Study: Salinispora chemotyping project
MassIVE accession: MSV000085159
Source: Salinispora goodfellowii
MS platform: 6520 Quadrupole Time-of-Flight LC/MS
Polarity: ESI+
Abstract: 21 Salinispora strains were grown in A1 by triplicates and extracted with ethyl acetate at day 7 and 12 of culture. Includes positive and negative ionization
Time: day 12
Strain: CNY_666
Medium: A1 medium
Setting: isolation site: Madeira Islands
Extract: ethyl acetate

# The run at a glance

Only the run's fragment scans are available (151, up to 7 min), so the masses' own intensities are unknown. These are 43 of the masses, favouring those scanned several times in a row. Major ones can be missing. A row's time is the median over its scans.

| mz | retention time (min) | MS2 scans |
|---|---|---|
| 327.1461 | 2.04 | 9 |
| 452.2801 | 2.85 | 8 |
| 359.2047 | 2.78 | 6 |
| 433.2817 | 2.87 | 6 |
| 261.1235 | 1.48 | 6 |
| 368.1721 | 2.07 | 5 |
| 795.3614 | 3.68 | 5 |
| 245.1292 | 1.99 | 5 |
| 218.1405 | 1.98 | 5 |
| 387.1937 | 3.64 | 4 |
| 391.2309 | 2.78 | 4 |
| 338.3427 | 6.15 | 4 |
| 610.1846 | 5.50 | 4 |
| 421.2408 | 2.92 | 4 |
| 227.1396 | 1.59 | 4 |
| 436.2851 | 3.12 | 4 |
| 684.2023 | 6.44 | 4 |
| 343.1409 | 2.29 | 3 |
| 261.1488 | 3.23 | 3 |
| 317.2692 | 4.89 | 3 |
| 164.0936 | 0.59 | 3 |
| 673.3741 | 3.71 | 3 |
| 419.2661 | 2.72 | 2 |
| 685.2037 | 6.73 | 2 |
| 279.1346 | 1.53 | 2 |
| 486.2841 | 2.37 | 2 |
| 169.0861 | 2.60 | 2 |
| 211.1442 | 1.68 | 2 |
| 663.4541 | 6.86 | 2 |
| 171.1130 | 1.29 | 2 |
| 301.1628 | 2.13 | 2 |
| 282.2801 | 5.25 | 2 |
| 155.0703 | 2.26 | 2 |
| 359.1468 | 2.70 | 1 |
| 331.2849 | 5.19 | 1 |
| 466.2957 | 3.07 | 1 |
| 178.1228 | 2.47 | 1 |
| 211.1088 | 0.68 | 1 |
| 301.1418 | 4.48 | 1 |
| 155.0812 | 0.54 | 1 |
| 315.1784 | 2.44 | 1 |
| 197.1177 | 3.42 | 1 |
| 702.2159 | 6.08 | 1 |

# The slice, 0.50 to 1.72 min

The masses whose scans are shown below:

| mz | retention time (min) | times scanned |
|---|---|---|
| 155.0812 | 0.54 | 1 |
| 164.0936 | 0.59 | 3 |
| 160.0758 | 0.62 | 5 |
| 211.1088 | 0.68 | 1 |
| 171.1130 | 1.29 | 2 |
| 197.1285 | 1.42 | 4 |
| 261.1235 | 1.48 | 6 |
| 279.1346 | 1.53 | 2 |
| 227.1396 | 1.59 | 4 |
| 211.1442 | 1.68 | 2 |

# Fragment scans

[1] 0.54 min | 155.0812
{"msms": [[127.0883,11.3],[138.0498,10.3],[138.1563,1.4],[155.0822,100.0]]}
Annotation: Best ion formula, uncertain: C7H11N2O2+.

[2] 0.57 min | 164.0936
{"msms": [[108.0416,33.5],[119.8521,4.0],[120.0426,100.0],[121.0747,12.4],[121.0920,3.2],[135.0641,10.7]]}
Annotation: Tentatively 6-dimethylaminopurine, CN(C)c1ncnc2nc[nH]c12 (C7H9N5, [M+H]+).
Structure candidates for C7H9N5 [M+H]+, most likely first: 65% 6-dimethylaminopurine, CN(C)c1ncnc2nc[nH]c12 | 6% N,N-dimethylpurin-4-amine, CN(C)C12N=CN=CC1=NC=N2 | 4% 3-amino-5-(dimethylamino)pyrazine-2-carbonitrile, CN(C)c1cnc(C#N)c(N)n1 | 25% none of these
Peak formulas, by exact mass: 120.0426 C5H4N4+• | 108.0416 C4H4N4+•

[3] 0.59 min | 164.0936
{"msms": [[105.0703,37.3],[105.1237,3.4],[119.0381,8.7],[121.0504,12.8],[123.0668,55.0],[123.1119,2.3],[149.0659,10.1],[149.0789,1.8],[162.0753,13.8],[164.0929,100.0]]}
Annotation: The ion is C7H10N5+.

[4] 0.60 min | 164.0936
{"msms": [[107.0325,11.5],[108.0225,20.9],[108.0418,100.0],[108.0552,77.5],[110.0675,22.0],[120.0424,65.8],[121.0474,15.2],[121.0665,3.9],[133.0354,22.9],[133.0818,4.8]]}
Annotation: Tentatively 6-dimethylaminopurine, CN(C)c1ncnc2nc[nH]c12 (C7H9N5, [M+H]+).
Structure candidates for C7H9N5 [M+H]+, most likely first: 66% 6-dimethylaminopurine, CN(C)c1ncnc2nc[nH]c12 | 4% N,2-dimethyl-7H-purin-6-amine, CNc1nc(C)nc2nc[nH]c12 | 30% none of these
Peak formulas, by exact mass: 120.0424 C5H4N4+• | 108.0552 C5H6N3+ (C2H4N2 lost) | 108.0418 C4H4N4+•

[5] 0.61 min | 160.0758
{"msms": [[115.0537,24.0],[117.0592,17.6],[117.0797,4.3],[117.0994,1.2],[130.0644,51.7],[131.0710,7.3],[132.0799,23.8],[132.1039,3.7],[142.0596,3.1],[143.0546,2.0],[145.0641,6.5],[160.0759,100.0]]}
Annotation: Tentatively quinolin-4-ylmethanol, OCc1ccnc2ccccc12 (C10H9NO, [M+H]+).
Structure candidates for C10H9NO [M+H]+, most likely first: 58% quinolin-4-ylmethanol, OCc1ccnc2ccccc12 | 42% none of these
Peak formulas, by exact mass: 160.0759 precursor | 132.0799 C9H10N+ (CO lost) | 130.0644 C9H8N+ (CH2O lost) | 115.0537 C9H7+ (CH3NO lost)

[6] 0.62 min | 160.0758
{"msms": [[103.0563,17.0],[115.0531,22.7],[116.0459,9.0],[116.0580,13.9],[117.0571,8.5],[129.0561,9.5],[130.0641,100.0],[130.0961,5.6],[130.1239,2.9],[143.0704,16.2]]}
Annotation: C10H10NO+; most likely C10H9NO as [M+H]+. No structure assigned.
Peak formulas, by exact mass: 130.0641 C9H8N+ (CH2O lost) | 115.0531 C9H7+ (CH3NO lost)

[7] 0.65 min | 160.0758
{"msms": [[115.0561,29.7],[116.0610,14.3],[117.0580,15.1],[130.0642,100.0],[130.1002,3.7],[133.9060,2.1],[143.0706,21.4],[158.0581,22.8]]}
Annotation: C10H10NO+; most likely C10H9NO as [M+H]+. No structure assigned. This scan alone may not settle the call.
Peak formulas, by exact mass: 130.0642 C9H8N+ (CH2O lost) | 117.0580 C8H7N+•

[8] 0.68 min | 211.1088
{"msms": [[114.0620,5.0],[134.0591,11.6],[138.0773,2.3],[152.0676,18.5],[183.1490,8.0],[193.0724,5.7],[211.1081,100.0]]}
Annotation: Best ion formula, uncertain: C10H15N2O3+.

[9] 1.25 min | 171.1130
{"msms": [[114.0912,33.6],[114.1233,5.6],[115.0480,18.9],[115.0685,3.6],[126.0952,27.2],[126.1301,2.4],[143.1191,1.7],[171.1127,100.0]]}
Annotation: The ion is C8H15N2O2+.

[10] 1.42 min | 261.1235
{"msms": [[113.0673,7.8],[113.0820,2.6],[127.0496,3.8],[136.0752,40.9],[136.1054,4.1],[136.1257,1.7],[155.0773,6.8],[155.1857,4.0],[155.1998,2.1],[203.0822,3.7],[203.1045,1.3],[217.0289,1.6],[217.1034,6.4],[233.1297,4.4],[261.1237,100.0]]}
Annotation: C14H17N2O3+; most likely C14H16N2O3 as [M+H]+. No structure assigned.
Structure candidates for C14H16N2O3 [M+H]+, most likely first: 29% cyclo(tyrosyl-prolyl), O=C1NC(Cc2ccc(O)cc2)C(=O)N2CCCC12 | 71% none of these
Peak formulas, by exact mass: 261.1237 precursor | 233.1297 C13H17N2O2+ (CO lost) | 203.0822 C11H11N2O2+ (C3H6O lost) | 136.0752 C8H10NO+ (C6H7NO2 lost) | 127.0496 C5H7N2O2+ (C9H10O lost)

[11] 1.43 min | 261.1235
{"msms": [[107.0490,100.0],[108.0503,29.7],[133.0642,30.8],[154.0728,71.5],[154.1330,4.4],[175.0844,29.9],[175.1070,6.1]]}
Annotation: Tentatively cyclo(tyrosyl-prolyl), O=C1NC(Cc2ccc(O)cc2)C(=O)N2CCCC12 or a related isomer (C14H16N2O3, [M+H]+).
Peak formulas, by exact mass: 154.0728 C7H10N2O2+• | 133.0642 C9H9O+ (C5H8N2O2 lost) | 107.0490 C7H7O+ (C7H10N2O2 lost)

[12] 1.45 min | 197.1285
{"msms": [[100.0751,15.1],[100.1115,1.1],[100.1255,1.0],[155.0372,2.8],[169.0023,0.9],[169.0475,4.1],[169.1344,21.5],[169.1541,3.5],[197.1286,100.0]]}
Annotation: C10H17N2O2+; most likely C10H16N2O2 as [M+H]+. No structure assigned.
Peak formulas, by exact mass: 197.1286 precursor | 169.1344 C9H17N2O+ (CO lost) | 100.1115 C6H14N+ (C4H3NO2 lost) | 100.0751 C5H10NO+ (C5H7NO lost)

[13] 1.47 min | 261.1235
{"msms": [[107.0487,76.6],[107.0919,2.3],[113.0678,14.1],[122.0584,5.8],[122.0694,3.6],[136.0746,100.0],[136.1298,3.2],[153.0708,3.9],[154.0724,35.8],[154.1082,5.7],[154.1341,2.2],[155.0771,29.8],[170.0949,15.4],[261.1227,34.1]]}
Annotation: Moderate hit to cyclo(tyrosyl-prolyl), c1(CC2N=C(O)C3CCCN3C2=O)ccc(O)cc1; C14H16N2O3 as [M+H]+. The formula is firmer than the structure. Class: Organic acids and derivatives / Carboxylic acids and derivatives.
Peak formulas, by exact mass: 261.1227 precursor | 154.0724 C7H10N2O2+• | 153.0708 C12H9+ (C2H8N2O3 lost) | 136.0746 C8H10NO+ (C6H7NO2 lost) | 107.0487 C7H7O+ (C7H10N2O2 lost)

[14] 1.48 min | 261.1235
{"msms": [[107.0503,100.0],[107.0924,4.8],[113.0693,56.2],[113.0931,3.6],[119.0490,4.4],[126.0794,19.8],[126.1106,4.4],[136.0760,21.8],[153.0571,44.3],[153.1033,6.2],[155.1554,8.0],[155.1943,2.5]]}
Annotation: The ion is C14H17N2O3+. This scan alone may not settle the call.

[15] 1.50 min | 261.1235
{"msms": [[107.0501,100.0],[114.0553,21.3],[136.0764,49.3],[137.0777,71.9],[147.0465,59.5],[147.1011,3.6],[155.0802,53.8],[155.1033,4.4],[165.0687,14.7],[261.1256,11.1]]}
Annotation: Tentatively cyclo(tyrosyl-prolyl), O=C1NC(Cc2ccc(O)cc2)C(=O)N2CCCC12 or a related isomer (C14H16N2O3, [M+H]+). Likely class: Carboxylic acids and derivatives.
Peak formulas, by exact mass: 261.1256 precursor | 165.0687 C13H9+ | 155.0802 C7H11N2O2+ (C7H6O lost) | 136.0764 C8H10NO+ (C6H7NO2 lost) | 114.0553 C5H8NO2+ (C9H9NO lost) | 107.0501 C7H7O+ (C7H10N2O2 lost)

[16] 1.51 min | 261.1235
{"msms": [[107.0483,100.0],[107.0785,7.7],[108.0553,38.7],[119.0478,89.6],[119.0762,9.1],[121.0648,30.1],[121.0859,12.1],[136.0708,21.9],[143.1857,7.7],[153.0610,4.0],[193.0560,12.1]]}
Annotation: Tentatively cyclo(tyrosyl-prolyl), O=C1NC(Cc2ccc(O)cc2)C(=O)N2CCCC12 or a related isomer (C14H16N2O3, [M+H]+).
Peak formulas, by exact mass: 121.0648 C8H9O+ (C6H8N2O2 lost) | 119.0478 C8H7O+ (C6H10N2O2 lost) | 107.0483 C7H7O+ (C7H10N2O2 lost)

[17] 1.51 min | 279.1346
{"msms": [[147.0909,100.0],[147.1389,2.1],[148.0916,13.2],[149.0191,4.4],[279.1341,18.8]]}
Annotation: Likely alpha-ribazole, Cc1cc2ncn(C3OC(CO)C(O)C3O)c2cc1C (C14H18N2O4, [M+H]+). Likely class: Nucleoside and nucleotide analogues.
Structure candidates for C14H18N2O4 [M+H]+, most likely first: 81% alpha-ribazole, Cc1cc2ncn(C3OC(CO)C(O)C3O)c2cc1C | 19% none of these
Peak formulas, by exact mass: 279.1341 precursor | 147.0909 C9H11N2+ (C5H8O4 lost)

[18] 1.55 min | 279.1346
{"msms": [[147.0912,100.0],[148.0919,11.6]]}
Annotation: Likely alpha-ribazole, Cc1cc2ncn(C3OC(CO)C(O)C3O)c2cc1C (C14H18N2O4, [M+H]+). Likely class: Nucleoside and nucleotide analogues.
Structure candidates for C14H18N2O4 [M+H]+, most likely first: 81% alpha-ribazole, Cc1cc2ncn(C3OC(CO)C(O)C3O)c2cc1C | 19% none of these
Peak formulas, by exact mass: 147.0912 C9H11N2+ (C5H8O4 lost)

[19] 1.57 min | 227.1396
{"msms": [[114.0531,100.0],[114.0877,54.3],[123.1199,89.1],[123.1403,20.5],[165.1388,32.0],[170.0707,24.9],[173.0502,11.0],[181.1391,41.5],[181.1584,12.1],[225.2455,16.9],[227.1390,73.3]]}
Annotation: C11H19N2O3+; most likely C11H18N2O3 as [M+H]+. No structure assigned. Some main peaks are unassigned, so the spectrum may be mixed.

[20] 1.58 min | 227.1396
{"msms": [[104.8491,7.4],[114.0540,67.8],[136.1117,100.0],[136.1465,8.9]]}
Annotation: C11H19N2O3+; most likely C11H18N2O3 as [M+H]+. No structure assigned. Likely class: Carboxylic acids and derivatives.
Structure candidates for C11H18N2O3 [M+H]+, most likely first: 8% cyclo(2-Hydroxy-Pro-Leu), CC(C)CC1NC(=O)C2(O)CCCN2C1=O | 6% Staphyloamide A, CCC(C)C1NC(=O)C2(O)CCCN2C1=O | 6% cyclo(L-Leu-L-4-Hyp), CC(C)CC1NC(=O)C2CC(O)CN2C1=O | 80% none of these
Peak formulas, by exact mass: 136.1117 C9H14N+ (C2H5NO3 lost) | 114.0540 C5H8NO2+ (C6H11NO lost)

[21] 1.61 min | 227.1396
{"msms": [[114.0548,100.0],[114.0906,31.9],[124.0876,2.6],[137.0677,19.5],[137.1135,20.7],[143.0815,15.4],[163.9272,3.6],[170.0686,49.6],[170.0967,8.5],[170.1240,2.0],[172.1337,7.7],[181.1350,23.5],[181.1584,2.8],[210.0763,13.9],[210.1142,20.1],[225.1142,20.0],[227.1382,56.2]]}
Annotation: C11H19N2O3+; most likely C11H18N2O3 as [M+H]+. No structure assigned.
Peak formulas, by exact mass: 227.1382 precursor | 172.1337 C9H18NO2+ (C2HNO lost) | 170.0686 C7H10N2O3+• | 143.0815 C6H11N2O2+ (C5H8O lost) | 114.0906 C6H12NO+ (C5H7NO2 lost) | 114.0548 C5H8NO2+ (C6H11NO lost)

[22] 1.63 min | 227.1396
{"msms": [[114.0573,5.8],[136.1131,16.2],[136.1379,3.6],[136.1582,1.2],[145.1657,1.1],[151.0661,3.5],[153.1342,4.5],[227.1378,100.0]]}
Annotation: Best ion formula, uncertain: C11H19N2O3+. This scan alone may not settle the call.

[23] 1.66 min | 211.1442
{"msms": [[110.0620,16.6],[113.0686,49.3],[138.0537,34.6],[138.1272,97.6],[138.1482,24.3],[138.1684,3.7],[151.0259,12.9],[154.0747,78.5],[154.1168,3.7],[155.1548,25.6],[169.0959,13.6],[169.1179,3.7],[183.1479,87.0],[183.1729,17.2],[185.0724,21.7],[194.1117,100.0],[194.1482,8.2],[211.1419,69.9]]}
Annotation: C11H19N2O2+; most likely C11H18N2O2 as [M+H]+. No structure assigned.

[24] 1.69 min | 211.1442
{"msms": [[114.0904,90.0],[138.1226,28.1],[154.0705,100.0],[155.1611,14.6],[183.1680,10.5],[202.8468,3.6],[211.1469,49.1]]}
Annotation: Best ion formula, uncertain: C11H19N2O2+.

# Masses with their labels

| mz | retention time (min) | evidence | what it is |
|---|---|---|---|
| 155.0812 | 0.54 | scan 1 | tentatively C7H11N2O2+ |
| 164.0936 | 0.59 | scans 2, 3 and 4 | tentatively 6-dimethylaminopurine, C7H9N5 [M+H]+ |
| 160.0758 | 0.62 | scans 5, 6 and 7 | tentatively quinolin-4-ylmethanol, C10H9NO [M+H]+ |
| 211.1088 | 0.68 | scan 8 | tentatively C10H15N2O3+ |
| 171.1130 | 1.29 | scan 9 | probably C8H15N2O2+ |
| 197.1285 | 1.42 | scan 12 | probably C10H16N2O2 [M+H]+ |
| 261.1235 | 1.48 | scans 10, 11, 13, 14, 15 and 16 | tentatively cyclo(tyrosyl-prolyl) or an isomer, C14H16N2O3 [M+H]+ |
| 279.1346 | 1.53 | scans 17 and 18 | likely alpha-ribazole, C14H18N2O4 [M+H]+ |
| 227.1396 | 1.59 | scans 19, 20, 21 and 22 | probably C11H18N2O3 [M+H]+ (the spectrum may be mixed) |
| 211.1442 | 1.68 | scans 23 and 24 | probably C11H18N2O2 [M+H]+ |